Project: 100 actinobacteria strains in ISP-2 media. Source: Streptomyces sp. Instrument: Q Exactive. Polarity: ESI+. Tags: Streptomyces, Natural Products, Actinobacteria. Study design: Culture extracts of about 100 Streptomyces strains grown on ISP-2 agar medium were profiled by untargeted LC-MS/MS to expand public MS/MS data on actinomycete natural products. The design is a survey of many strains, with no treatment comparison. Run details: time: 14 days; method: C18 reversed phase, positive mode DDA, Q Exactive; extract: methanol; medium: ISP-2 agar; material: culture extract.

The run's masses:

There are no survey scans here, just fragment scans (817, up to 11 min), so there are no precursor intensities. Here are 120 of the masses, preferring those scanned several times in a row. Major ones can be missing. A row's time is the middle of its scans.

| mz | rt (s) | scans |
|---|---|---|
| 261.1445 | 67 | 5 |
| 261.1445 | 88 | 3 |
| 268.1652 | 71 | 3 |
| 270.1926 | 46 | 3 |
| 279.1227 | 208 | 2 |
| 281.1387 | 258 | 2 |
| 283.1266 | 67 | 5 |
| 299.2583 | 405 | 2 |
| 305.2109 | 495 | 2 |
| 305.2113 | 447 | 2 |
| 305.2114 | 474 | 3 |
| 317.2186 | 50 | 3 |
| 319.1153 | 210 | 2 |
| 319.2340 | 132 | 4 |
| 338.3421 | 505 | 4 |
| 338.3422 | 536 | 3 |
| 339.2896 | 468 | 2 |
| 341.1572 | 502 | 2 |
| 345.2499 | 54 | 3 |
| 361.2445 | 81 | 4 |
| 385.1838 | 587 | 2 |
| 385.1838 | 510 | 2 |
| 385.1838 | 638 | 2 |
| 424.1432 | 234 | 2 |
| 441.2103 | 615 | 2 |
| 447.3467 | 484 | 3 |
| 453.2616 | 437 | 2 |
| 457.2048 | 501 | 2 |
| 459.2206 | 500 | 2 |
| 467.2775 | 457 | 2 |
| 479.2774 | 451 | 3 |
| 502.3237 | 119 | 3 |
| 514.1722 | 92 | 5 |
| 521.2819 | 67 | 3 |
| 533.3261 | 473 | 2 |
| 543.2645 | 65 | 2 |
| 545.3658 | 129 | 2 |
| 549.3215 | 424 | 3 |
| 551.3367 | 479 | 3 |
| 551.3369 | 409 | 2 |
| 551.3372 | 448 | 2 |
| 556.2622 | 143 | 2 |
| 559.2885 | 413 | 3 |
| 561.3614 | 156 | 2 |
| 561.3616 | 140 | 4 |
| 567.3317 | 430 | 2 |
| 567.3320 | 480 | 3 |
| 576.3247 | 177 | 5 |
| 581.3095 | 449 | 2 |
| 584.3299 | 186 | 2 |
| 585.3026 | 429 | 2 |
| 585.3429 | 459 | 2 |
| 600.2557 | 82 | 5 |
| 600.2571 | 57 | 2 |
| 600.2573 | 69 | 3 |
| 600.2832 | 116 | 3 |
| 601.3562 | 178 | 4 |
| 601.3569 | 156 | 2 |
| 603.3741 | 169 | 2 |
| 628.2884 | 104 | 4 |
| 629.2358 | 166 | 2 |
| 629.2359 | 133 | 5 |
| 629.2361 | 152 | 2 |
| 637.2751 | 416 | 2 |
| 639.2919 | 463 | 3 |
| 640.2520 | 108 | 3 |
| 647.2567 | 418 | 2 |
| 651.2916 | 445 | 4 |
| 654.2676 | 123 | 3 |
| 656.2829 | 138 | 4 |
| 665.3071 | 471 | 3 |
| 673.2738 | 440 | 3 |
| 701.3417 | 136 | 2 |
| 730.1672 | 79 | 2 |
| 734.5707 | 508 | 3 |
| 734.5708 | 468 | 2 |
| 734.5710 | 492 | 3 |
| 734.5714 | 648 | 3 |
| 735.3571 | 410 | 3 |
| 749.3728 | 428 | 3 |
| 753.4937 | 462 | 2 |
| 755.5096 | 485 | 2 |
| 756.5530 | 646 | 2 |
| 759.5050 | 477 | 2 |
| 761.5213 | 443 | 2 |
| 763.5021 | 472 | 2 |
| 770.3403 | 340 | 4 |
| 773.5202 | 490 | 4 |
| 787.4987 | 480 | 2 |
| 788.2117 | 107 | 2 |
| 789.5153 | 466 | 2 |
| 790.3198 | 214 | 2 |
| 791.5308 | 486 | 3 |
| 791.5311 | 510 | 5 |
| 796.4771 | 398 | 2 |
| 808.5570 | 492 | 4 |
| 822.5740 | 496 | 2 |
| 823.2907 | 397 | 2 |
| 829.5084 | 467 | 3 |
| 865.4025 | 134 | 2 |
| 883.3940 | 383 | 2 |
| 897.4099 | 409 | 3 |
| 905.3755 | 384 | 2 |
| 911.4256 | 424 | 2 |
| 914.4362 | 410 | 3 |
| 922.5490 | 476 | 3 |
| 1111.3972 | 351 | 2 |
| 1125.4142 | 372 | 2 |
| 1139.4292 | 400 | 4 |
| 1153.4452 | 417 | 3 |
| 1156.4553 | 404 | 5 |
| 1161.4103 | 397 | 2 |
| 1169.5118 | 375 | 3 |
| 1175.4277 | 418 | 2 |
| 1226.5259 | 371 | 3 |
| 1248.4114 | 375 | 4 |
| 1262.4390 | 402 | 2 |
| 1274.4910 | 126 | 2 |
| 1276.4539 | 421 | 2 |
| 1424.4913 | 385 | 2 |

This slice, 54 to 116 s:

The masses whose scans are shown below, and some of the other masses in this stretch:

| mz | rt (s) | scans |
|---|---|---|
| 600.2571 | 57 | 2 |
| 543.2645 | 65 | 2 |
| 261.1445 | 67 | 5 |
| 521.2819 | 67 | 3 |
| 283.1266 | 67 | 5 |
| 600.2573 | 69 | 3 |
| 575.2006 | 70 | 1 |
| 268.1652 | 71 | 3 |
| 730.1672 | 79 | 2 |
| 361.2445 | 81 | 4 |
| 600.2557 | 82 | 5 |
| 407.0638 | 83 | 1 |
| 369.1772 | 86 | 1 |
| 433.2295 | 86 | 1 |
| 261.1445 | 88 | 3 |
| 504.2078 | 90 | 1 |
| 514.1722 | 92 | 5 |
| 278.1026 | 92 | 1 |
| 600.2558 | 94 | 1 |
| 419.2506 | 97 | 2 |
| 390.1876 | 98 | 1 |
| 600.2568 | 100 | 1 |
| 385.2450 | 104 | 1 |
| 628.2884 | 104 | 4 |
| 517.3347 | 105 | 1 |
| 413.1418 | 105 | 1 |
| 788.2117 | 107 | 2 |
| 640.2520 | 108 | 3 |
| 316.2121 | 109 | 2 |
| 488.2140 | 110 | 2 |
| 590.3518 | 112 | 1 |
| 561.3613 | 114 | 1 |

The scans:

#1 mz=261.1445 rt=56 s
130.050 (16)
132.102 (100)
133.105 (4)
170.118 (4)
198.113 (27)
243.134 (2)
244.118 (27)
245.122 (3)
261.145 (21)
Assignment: The ion is C11H21N2O5+. Confidence 1.00. Class: Carboxylic acids and derivatives.
Peak assignments:
  m/z 130.050 C5H8NO3+
  m/z 132.102 C6H14NO2+
  m/z 198.113 C10H16NO3+ (CH5NO2 lost)
  m/z 244.118 C11H18NO5+ (NH3 lost)
  m/z 261.145 C11H21N2O5+ (precursor)

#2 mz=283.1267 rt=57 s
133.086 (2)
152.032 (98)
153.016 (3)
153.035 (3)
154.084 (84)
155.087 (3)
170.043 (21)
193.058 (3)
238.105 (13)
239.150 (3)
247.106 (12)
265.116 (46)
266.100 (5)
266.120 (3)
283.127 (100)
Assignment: [M+Na]+ of C11H20N2O5; a weak lead is gamma-Glutamylleucine, CC(C)CC(NC(=O)CCC(N)C(=O)O)C(=O)O or something close to it. Confidence 0.54. Class: Carboxylic acids and derivatives.
Peak assignments:
  m/z 152.032 C5H7NNaO3+
  m/z 154.084 C6H13NNaO2+
  m/z 170.043 C5H9NNaO4+
  m/z 238.105 C10H17NNaO4+ (CH3NO lost)
  m/z 265.116 C11H18N2NaO4+ (H2O lost)
  m/z 266.100 C11H17NNaO5+ (NH3 lost)
  m/z 283.127 C11H20N2NaO5+ (precursor)
Chance of each structure for C11H20N2O5 [M+Na]+:
  15% gamma-Glutamylleucine, CC(C)CC(NC(=O)CCC(N)C(=O)O)C(=O)O
  5% gamma-Glu-Ile, CCC(C)C(NC(=O)CCC(N)C(=O)O)C(=O)O
  80% none of these

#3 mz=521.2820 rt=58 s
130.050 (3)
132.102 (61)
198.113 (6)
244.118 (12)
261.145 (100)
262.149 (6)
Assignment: Comes out with scan 2, and together they fit one molecule, C11H20N2O5, as [M+Na]+ there and [2M+H]+ here. So this ion is probably C22H41N4O10+.
Peak assignments:
  m/z 132.102 C6H14NO2+
  m/z 198.113 C10H16NO3+
  m/z 244.118 C11H18NO5+
  m/z 261.145 C11H21N2O5+

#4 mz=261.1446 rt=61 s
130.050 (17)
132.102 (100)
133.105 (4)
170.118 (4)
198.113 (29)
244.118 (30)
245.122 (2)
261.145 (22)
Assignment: Comes out with scan 2, and together they fit one molecule, C11H20N2O5, as [M+Na]+ there and [M+H]+ here. That would make the ion C11H21N2O5+.
Peak assignments:
  m/z 130.050 C5H8NO3+
  m/z 132.102 C6H14NO2+
  m/z 198.113 C10H16NO3+ (CH5NO2 lost)
  m/z 244.118 C11H18NO5+ (NH3 lost)
  m/z 261.145 C11H21N2O5+ (precursor)

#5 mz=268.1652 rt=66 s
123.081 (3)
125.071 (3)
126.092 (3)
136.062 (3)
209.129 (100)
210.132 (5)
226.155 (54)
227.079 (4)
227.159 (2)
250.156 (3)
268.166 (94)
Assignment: Likely formula C13H21N3O3 ([M+H]+, ion C13H22N3O3+). Confidence 0.94. Class: Carboxylic acids and derivatives.
Peak assignments:
  m/z 209.129 C11H17N2O2+ (C2H5NO lost)
  m/z 226.155 C11H20N3O2+ (C2H2O lost)
  m/z 268.166 C13H22N3O3+ (precursor)
Chance of each structure for C13H21N3O3 [M+H]+:
  21% CC(=O)NCCCCC1NC(=O)C2CCCN2C1=O (in silico)
  79% none of these

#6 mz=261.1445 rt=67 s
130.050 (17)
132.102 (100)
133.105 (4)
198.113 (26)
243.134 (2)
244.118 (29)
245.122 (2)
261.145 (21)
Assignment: Elutes with scan 2, and together they fit one molecule, C11H20N2O5, as [M+Na]+ there and [M+H]+ here. The ion is then C11H21N2O5+.
Peak assignments:
  m/z 130.050 C5H8NO3+
  m/z 132.102 C6H14NO2+
  m/z 198.113 C10H16NO3+ (CH5NO2 lost)
  m/z 244.118 C11H18NO5+ (NH3 lost)
  m/z 261.145 C11H21N2O5+ (precursor)

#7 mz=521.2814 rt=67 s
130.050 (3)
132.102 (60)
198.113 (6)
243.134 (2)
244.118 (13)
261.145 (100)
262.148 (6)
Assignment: Elutes with scan 2, and the two masses fit one molecule, C11H20N2O5, as [M+Na]+ there and [2M+H]+ here. So this ion is probably C22H41N4O10+.
Peak assignments:
  m/z 132.102 C6H14NO2+
  m/z 198.113 C10H16NO3+
  m/z 244.118 C11H18NO5+
  m/z 261.145 C11H21N2O5+

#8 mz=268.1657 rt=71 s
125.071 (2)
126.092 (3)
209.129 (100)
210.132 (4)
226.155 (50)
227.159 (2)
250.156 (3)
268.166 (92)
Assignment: Likely formula C13H21N3O3 ([M+H]+, ion C13H22N3O3+). Confidence 0.95. Class: Carboxylic acids and derivatives.
Peak assignments:
  m/z 209.129 C11H17N2O2+ (C2H5NO lost)
  m/z 226.155 C11H20N3O2+ (C2H2O lost)
  m/z 268.166 C13H22N3O3+ (precursor)
Chance of each structure for C13H21N3O3 [M+H]+:
  21% CC(=O)NCCCCC1NC(=O)C2CCCN2C1=O (in silico)
  79% none of these

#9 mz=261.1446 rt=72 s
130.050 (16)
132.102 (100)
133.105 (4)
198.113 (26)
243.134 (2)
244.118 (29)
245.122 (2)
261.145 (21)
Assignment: This mass peaks at the same time as that of scan 2, and together they fit one molecule, C11H20N2O5, as [M+Na]+ there and [M+H]+ here. That would make the ion C11H21N2O5+.
Peak assignments:
  m/z 130.050 C5H8NO3+
  m/z 132.102 C6H14NO2+
  m/z 198.113 C10H16NO3+ (CH5NO2 lost)
  m/z 244.118 C11H18NO5+ (NH3 lost)
  m/z 261.145 C11H21N2O5+ (precursor)

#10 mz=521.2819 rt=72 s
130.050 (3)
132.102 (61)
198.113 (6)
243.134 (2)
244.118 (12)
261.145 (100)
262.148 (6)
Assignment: This mass peaks at the same time as that of scan 2, and together they fit one molecule, C11H20N2O5, as [M+Na]+ there and [2M+H]+ here. The ion is then C22H41N4O10+.
Peak assignments:
  m/z 132.102 C6H14NO2+
  m/z 198.113 C10H16NO3+
  m/z 244.118 C11H18NO5+
  m/z 261.145 C11H21N2O5+

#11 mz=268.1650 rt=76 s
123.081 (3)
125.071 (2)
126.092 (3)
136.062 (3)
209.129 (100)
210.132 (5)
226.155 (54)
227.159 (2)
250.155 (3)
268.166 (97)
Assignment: Likely formula C13H21N3O3 ([M+H]+, ion C13H22N3O3+). Confidence 0.94. Class: Carboxylic acids and derivatives.
Peak assignments:
  m/z 209.129 C11H17N2O2+ (C2H5NO lost)
  m/z 226.155 C11H20N3O2+ (C2H2O lost)
  m/z 268.166 C13H22N3O3+ (precursor)
Chance of each structure for C13H21N3O3 [M+H]+:
  21% CC(=O)NCCCCC1NC(=O)C2CCCN2C1=O (in silico)
  79% none of these

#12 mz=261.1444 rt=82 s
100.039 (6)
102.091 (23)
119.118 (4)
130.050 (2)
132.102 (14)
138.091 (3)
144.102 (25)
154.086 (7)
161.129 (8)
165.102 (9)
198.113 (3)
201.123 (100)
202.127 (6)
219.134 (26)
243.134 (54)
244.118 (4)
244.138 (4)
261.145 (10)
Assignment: Likely formula C11H20N2O5 ([M+H]+, ion C11H21N2O5+). Confidence 0.98. Class: Fatty Acyls.
Peak assignments:
  m/z 100.039 C4H6NO2+
  m/z 102.091 C5H12NO+
  m/z 119.118 C5H15N2O+
  m/z 132.102 C6H14NO2+
  m/z 144.102 C7H14NO2+
  m/z 154.086 C8H12NO2+
  m/z 161.129 C7H17N2O2+
  m/z 165.102 C9H13N2O+
  m/z 201.123 C9H17N2O3+ (C2H4O2 lost)
  m/z 219.134 C9H19N2O4+ (C2H2O lost)
  m/z 243.134 C11H19N2O4+ (H2O lost)
  m/z 244.118 C11H18NO5+ (NH3 lost)
  m/z 261.145 C11H21N2O5+ (precursor)
Chance of each structure for C11H20N2O5 [M+H]+:
  20% CC(=O)N(O)CCCCCNC(=O)CCC(=O)O (in silico)
  80% none of these

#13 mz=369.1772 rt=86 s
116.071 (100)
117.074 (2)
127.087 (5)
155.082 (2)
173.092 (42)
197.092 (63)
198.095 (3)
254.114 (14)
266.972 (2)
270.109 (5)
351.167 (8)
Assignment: Best ion formula, uncertain: C16H25N4O6+. Confidence 0.85.
Peak assignments:
  m/z 116.071 C5H10NO2+
  m/z 127.087 C6H11N2O+
  m/z 173.092 C7H13N2O3+
  m/z 197.092 C9H13N2O3+
  m/z 254.114 C11H16N3O4+
  m/z 270.109 C11H16N3O5+ (C5H9NO lost)
  m/z 351.167 C16H23N4O5+ (H2O lost)

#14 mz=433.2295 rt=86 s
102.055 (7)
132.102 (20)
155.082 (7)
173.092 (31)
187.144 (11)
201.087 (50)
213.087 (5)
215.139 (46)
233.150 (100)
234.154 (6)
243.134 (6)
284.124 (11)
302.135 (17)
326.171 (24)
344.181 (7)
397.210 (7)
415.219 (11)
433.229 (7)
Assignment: Likely formula C18H32N4O8 ([M+H]+, ion C18H33N4O8+). Confidence 1.00.
Peak assignments:
  m/z 102.055 C4H8NO2+
  m/z 132.102 C6H14NO2+
  m/z 155.082 C7H11N2O2+
  m/z 173.092 C7H13N2O3+
  m/z 187.144 C9H19N2O2+
  m/z 201.087 C8H13N2O4+
  m/z 213.087 C9H13N2O4+
  m/z 215.139 C10H19N2O3+
  m/z 233.150 C10H21N2O4+
  m/z 243.134 C11H19N2O4+
  m/z 284.124 C12H18N3O5+
  m/z 302.135 C12H20N3O6+
  m/z 326.171 C15H24N3O5+
  m/z 344.181 C15H26N3O6+ (C3H7NO2 lost)
  m/z 397.210 C18H29N4O6+ (2 H2O lost)
  m/z 415.219 C18H31N4O7+ (H2O lost)
  m/z 433.229 C18H33N4O8+ (precursor)

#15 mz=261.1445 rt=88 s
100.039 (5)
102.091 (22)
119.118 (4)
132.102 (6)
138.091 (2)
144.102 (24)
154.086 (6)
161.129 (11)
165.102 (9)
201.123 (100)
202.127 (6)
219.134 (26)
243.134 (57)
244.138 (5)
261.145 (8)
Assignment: Likely formula C11H20N2O5 ([M+H]+, ion C11H21N2O5+). Confidence 0.99. Class: Fatty Acyls.
Peak assignments:
  m/z 100.039 C4H6NO2+
  m/z 102.091 C5H12NO+
  m/z 132.102 C6H14NO2+
  m/z 144.102 C7H14NO2+
  m/z 154.086 C8H12NO2+
  m/z 161.129 C7H17N2O2+
  m/z 165.102 C9H13N2O+
  m/z 201.123 C9H17N2O3+ (C2H4O2 lost)
  m/z 219.134 C9H19N2O4+ (C2H2O lost)
  m/z 243.134 C11H19N2O4+ (H2O lost)
  m/z 261.145 C11H21N2O5+ (precursor)
Chance of each structure for C11H20N2O5 [M+H]+:
  20% CC(=O)N(O)CCCCCNC(=O)CCC(=O)O (in silico)
  80% none of these

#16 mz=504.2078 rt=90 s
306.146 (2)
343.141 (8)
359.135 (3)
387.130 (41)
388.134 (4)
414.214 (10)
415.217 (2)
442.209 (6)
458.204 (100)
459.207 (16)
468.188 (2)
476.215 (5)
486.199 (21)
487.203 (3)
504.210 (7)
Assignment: Neutral losses: H2O to 486.199, CH2O2 to 458.204.

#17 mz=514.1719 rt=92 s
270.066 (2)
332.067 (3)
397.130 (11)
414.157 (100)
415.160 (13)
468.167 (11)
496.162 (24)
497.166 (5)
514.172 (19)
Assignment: Neutral losses: H2O to 496.162, CH2O2 to 468.167.

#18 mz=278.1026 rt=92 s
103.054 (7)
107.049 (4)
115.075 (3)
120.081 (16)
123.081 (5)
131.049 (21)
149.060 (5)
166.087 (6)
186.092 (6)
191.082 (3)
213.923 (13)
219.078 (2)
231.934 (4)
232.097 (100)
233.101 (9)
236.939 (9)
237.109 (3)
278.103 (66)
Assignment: Likely formula C14H15NO5 ([M+H]+, ion C14H16NO5+). Confidence 0.77. Class: Carboxylic acids and derivatives.
Peak assignments:
  m/z 103.054 C8H7+
  m/z 120.081 C8H10N+
  m/z 131.049 C9H7O+
  m/z 149.060 C9H9O2+
  m/z 166.087 C9H12NO2+
  m/z 186.092 C12H12NO+ (C2H4O4 lost)
  m/z 232.097 C13H14NO3+ (CH2O2 lost)
  m/z 278.103 C14H16NO5+ (precursor)
Chance of each structure:
  13% O=C(O)C1CCC(=O)N1C(Cc1ccccc1)C(=O)O as [M+H]+ (in silico)
  12% 2-[[(1R)-1-carboxy-2-phenylethyl]amino]pentanedioic acid, O=C(O)CCC(NC(Cc1ccccc1)C(=O)O)C(=O)O as [M+H-H2O]+
  7% O=C(O)C1CC(=O)N(C(Cc2ccccc2)C(=O)O)C1 as [M+H]+
  4% CC(=CC(=O)O)C(=O)NC(Cc1ccccc1)C(=O)O as [M+H]+
  64% none of these

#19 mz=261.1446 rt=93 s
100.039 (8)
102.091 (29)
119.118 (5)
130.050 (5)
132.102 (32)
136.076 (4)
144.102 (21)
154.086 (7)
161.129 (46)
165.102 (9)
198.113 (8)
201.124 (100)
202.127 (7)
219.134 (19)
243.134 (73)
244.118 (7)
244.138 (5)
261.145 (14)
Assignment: Likely formula C11H20N2O5 ([M+H]+, ion C11H21N2O5+). Confidence 0.97. Class: Fatty Acyls.
Peak assignments:
  m/z 100.039 C4H6NO2+
  m/z 102.091 C5H12NO+
  m/z 119.118 C5H15N2O+
  m/z 130.050 C5H8NO3+
  m/z 132.102 C6H14NO2+
  m/z 136.076 C8H10NO+
  m/z 144.102 C7H14NO2+
  m/z 154.086 C8H12NO2+
  m/z 161.129 C7H17N2O2+
  m/z 165.102 C9H13N2O+
  m/z 198.113 C10H16NO3+ (CH5NO2 lost)
  m/z 201.124 C9H17N2O3+ (C2H4O2 lost)
  m/z 219.134 C9H19N2O4+ (C2H2O lost)
  m/z 243.134 C11H19N2O4+ (H2O lost)
  m/z 244.118 C11H18NO5+ (NH3 lost)
  m/z 261.145 C11H21N2O5+ (precursor)
Chance of each structure for C11H20N2O5 [M+H]+:
  20% CC(=O)N(O)CCCCCNC(=O)CCC(=O)O (in silico)
  80% none of these

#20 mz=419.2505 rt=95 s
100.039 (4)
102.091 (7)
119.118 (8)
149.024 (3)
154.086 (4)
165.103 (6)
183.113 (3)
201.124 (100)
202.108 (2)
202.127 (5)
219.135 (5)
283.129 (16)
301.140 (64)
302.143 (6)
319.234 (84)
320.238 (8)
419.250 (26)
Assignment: [M+H]+ of C18H34N4O7; best candidate, uncertain: bisucaberin B, NCCCCCN(O)C(=O)CCC(=O)NCCCCCN(O)C(=O)CCC(=O)O. Confidence 0.60. Class: Fatty Acyls.
Peak assignments:
  m/z 102.091 C5H12NO+
  m/z 119.118 C5H15N2O+
  m/z 165.103 C9H13N2O+
  m/z 201.124 C9H17N2O3+
  m/z 219.135 C9H19N2O4+
  m/z 301.140 C13H21N2O6+
  m/z 319.234 C14H31N4O4+
  m/z 419.250 C18H35N4O7+ (precursor)
Chance of each structure for C18H34N4O7 [M+H]+:
  60% bisucaberin B, NCCCCCN(O)C(=O)CCC(=O)NCCCCCN(O)C(=O)CCC(=O)O
  40% none of these

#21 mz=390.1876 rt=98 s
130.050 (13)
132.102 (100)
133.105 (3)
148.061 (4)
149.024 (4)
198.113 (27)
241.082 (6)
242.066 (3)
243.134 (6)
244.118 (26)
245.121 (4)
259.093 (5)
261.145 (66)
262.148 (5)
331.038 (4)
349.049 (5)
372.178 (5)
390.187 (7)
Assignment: Likely formula C16H27N3O8 ([M+H]+, ion C16H28N3O8+). Confidence 0.98. Class: Carboxylic acids and derivatives.
Peak assignments:
  m/z 130.050 C5H8NO3+
  m/z 132.102 C6H14NO2+
  m/z 198.113 C10H16NO3+
  m/z 241.082 C10H13N2O5+
  m/z 243.134 C11H19N2O4+
  m/z 244.118 C11H18NO5+
  m/z 259.093 C10H15N2O6+
  m/z 261.145 C11H21N2O5+
  m/z 372.178 C16H26N3O7+ (H2O lost)
  m/z 390.187 C16H28N3O8+ (precursor)

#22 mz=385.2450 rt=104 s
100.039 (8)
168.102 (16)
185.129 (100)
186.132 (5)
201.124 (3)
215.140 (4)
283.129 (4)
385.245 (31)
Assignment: Likely formula C18H32N4O5 ([M+H]+, ion C18H33N4O5+). Confidence 0.81.
Peak assignments:
  m/z 100.039 C4H6NO2+
  m/z 168.102 C9H14NO2+
  m/z 185.129 C9H17N2O2+
  m/z 283.129 C13H19N2O5+
  m/z 385.245 C18H33N4O5+ (precursor)

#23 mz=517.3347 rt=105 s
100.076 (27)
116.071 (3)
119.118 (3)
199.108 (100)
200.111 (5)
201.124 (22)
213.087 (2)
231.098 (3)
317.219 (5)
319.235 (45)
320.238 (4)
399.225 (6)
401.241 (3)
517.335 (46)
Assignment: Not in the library, but it fragments like deferoxamine (CC(=O)N(O)CCCCCNC(=O)CCC(=O)N(O)CCCCCNC(=O)CCC(=O)N(O)CCCCCN) offset by -44.0262 = -C2H4O. Formula C23H44N6O7, [M+H]+. The formula is firmer than the structure.
Peak assignments:
  m/z 100.076 C5H10NO+
  m/z 119.118 C5H15N2O+
  m/z 199.108 C9H15N2O3+
  m/z 201.124 C9H17N2O3+
  m/z 317.219 C14H29N4O4+
  m/z 319.235 C14H31N4O4+
  m/z 517.335 C23H45N6O7+ (precursor)

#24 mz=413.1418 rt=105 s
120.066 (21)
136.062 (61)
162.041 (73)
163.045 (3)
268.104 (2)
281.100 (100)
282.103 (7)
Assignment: N6-Threonylcarbamoyladenosine, C15H20N6O8, [M+H]+, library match (level 2). SMILES CC(O)C(NC(=O)Nc1ncnc2c1ncn2C1OC(CO)C(O)C1O)C(=O)O. Class: Nucleosides, nucleotides, and analogues / Purine nucleosides.
Peak assignments:
  m/z 120.066 C4H10NO3+ from *NC(C(=O)O)C(C)O
  m/z 136.062 C5H6N5+ protonated adenine
  m/z 162.041 C6H4N5O+
  m/z 268.104 C10H14N5O4+ from *Nc1ncnc2c1ncn2C1OC(CO)C(O)C1O
  m/z 281.100 C10H13N6O4+ from *n1cnc2c(NC(=O)NC(C(=O)O)C(C)O)ncnc21

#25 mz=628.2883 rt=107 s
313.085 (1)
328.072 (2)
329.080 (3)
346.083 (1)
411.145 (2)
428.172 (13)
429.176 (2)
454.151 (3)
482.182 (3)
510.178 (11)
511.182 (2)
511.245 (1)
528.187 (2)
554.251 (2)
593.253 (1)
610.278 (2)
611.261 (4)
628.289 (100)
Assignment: Candidate ion formulas, none certain: C32H42N3O10+, score 0.31. Neutral losses: NH3 to 611.261, H2O to 610.278.

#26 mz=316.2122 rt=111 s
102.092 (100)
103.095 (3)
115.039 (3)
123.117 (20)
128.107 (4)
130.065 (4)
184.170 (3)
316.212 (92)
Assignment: Likely formula C16H29NO5 ([M+H]+, ion C16H30NO5+). Confidence 0.90. Class: Fatty Acyls.
Peak assignments:
  m/z 102.092 C5H12NO+
  m/z 123.117 C9H15+
  m/z 316.212 C16H30NO5+ (precursor)
Chance of each structure for C16H29NO5 [M+H]+:
  11% COC(=O)CCC(=O)OCCN1C(C)(C)CC(O)CC1(C)C
  3% CC1(C)CC(OC(=O)CCCC(=O)O)CC(C)(C)N1CCO (in silico)
  3% COC(=O)CCC(=O)OC1CC(C)(C)N(CCO)C(C)(C)C1 (in silico)
  83% none of these

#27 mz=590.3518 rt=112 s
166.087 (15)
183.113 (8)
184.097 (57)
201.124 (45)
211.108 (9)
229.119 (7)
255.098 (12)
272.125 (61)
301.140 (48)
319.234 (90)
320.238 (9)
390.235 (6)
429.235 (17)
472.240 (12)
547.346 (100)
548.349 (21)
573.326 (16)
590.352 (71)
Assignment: Neutral losses: NH3 to 573.326, HNCO to 547.346.

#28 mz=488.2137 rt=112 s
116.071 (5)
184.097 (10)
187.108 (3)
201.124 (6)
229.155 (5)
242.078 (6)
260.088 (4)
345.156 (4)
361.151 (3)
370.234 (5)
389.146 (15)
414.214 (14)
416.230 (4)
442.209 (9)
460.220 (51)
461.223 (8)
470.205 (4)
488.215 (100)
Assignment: Likely formula C23H29N5O7 ([M+H]+, ion C23H30N5O7+). Confidence 0.84.
Peak assignments:
  m/z 116.071 C5H10NO2+
  m/z 184.097 C9H14NO3+
  m/z 187.108 C8H15N2O3+
  m/z 201.124 C9H17N2O3+
  m/z 229.155 C11H21N2O3+
  m/z 242.078 C9H12N3O5+
  m/z 260.088 C9H14N3O6+
  m/z 345.156 C17H21N4O4+
  m/z 361.151 C17H21N4O5+
  m/z 389.146 C18H21N4O6+ (C5H9NO lost)
  m/z 414.214 C21H28N5O4+ (C2H2O3 lost)
  m/z 416.230 C21H30N5O4+ (C2O3 lost)
  m/z 442.209 C22H28N5O5+ (CH2O2 lost)
  m/z 460.220 C22H30N5O6+ (CO lost)
  m/z 470.205 C23H28N5O6+ (H2O lost)
  m/z 488.215 C23H30N5O7+ (precursor)

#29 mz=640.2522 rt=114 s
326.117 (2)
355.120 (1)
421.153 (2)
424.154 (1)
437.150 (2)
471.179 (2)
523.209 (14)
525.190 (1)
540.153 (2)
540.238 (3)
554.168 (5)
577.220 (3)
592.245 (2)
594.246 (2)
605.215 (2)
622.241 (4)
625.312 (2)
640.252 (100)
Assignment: Neutral losses: H2O to 622.241, H2O + NH3 to 605.215, CH2O2 to 594.246.

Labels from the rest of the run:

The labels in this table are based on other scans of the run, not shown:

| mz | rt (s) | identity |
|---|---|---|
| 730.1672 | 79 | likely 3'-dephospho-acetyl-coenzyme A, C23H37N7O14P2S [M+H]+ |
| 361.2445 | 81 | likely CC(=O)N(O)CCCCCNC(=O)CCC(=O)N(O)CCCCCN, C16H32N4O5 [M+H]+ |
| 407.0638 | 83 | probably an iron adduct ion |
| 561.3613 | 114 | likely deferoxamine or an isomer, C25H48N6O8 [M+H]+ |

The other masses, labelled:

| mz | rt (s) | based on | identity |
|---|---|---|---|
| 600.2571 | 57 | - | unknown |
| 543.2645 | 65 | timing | probably [2M+Na]+ of the molecule that gives 283.1266 (tentatively gamma-Glutamylleucine or an isomer) |
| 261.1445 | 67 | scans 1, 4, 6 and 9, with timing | probably [M+H]+ of the molecule that gives 283.1266 (tentatively gamma-Glutamylleucine or an isomer) |
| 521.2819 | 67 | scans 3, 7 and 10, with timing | probably [2M+H]+ of the molecule that gives 283.1266 (tentatively gamma-Glutamylleucine or an isomer) |
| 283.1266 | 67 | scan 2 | tentatively gamma-Glutamylleucine or an isomer, C11H20N2O5 [M+Na]+ |
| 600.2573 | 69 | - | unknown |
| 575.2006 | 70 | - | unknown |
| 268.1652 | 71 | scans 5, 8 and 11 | probably C13H21N3O3 [M+H]+ |
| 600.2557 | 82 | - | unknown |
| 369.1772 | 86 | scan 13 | tentatively C16H25N4O6+ |
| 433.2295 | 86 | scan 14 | probably C18H32N4O8 [M+H]+ |
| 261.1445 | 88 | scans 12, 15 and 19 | probably C11H20N2O5 [M+H]+ |
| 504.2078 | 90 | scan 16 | unknown |
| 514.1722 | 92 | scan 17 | unknown |
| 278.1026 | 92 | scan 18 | probably C14H15NO5 [M+H]+ |
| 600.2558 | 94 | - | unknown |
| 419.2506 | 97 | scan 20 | tentatively bisucaberin B, C18H34N4O7 [M+H]+ |
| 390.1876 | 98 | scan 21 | probably C16H27N3O8 [M+H]+ |
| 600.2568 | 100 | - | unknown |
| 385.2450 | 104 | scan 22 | probably C18H32N4O5 [M+H]+ |
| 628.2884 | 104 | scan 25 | unknown |
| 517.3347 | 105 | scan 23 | probably C23H44N6O7 [M+H]+ |
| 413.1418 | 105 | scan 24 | putatively N6-Threonylcarbamoyladenosine, C15H20N6O8 [M+H]+ |
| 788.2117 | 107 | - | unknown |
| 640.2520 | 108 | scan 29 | unknown |
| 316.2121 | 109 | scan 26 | probably C16H29NO5 [M+H]+ |
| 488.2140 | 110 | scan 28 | probably C23H29N5O7 [M+H]+ |
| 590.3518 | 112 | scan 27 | unknown |

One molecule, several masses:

- At 67 s, 4 masses probably come from one molecule, tentatively gamma-Glutamylleucine or an isomer (C11H20N2O5): 283.1266 [M+Na]+, 261.1445 [M+H]+, 521.2819 [2M+H]+ and 543.2645 [2M+Na]+.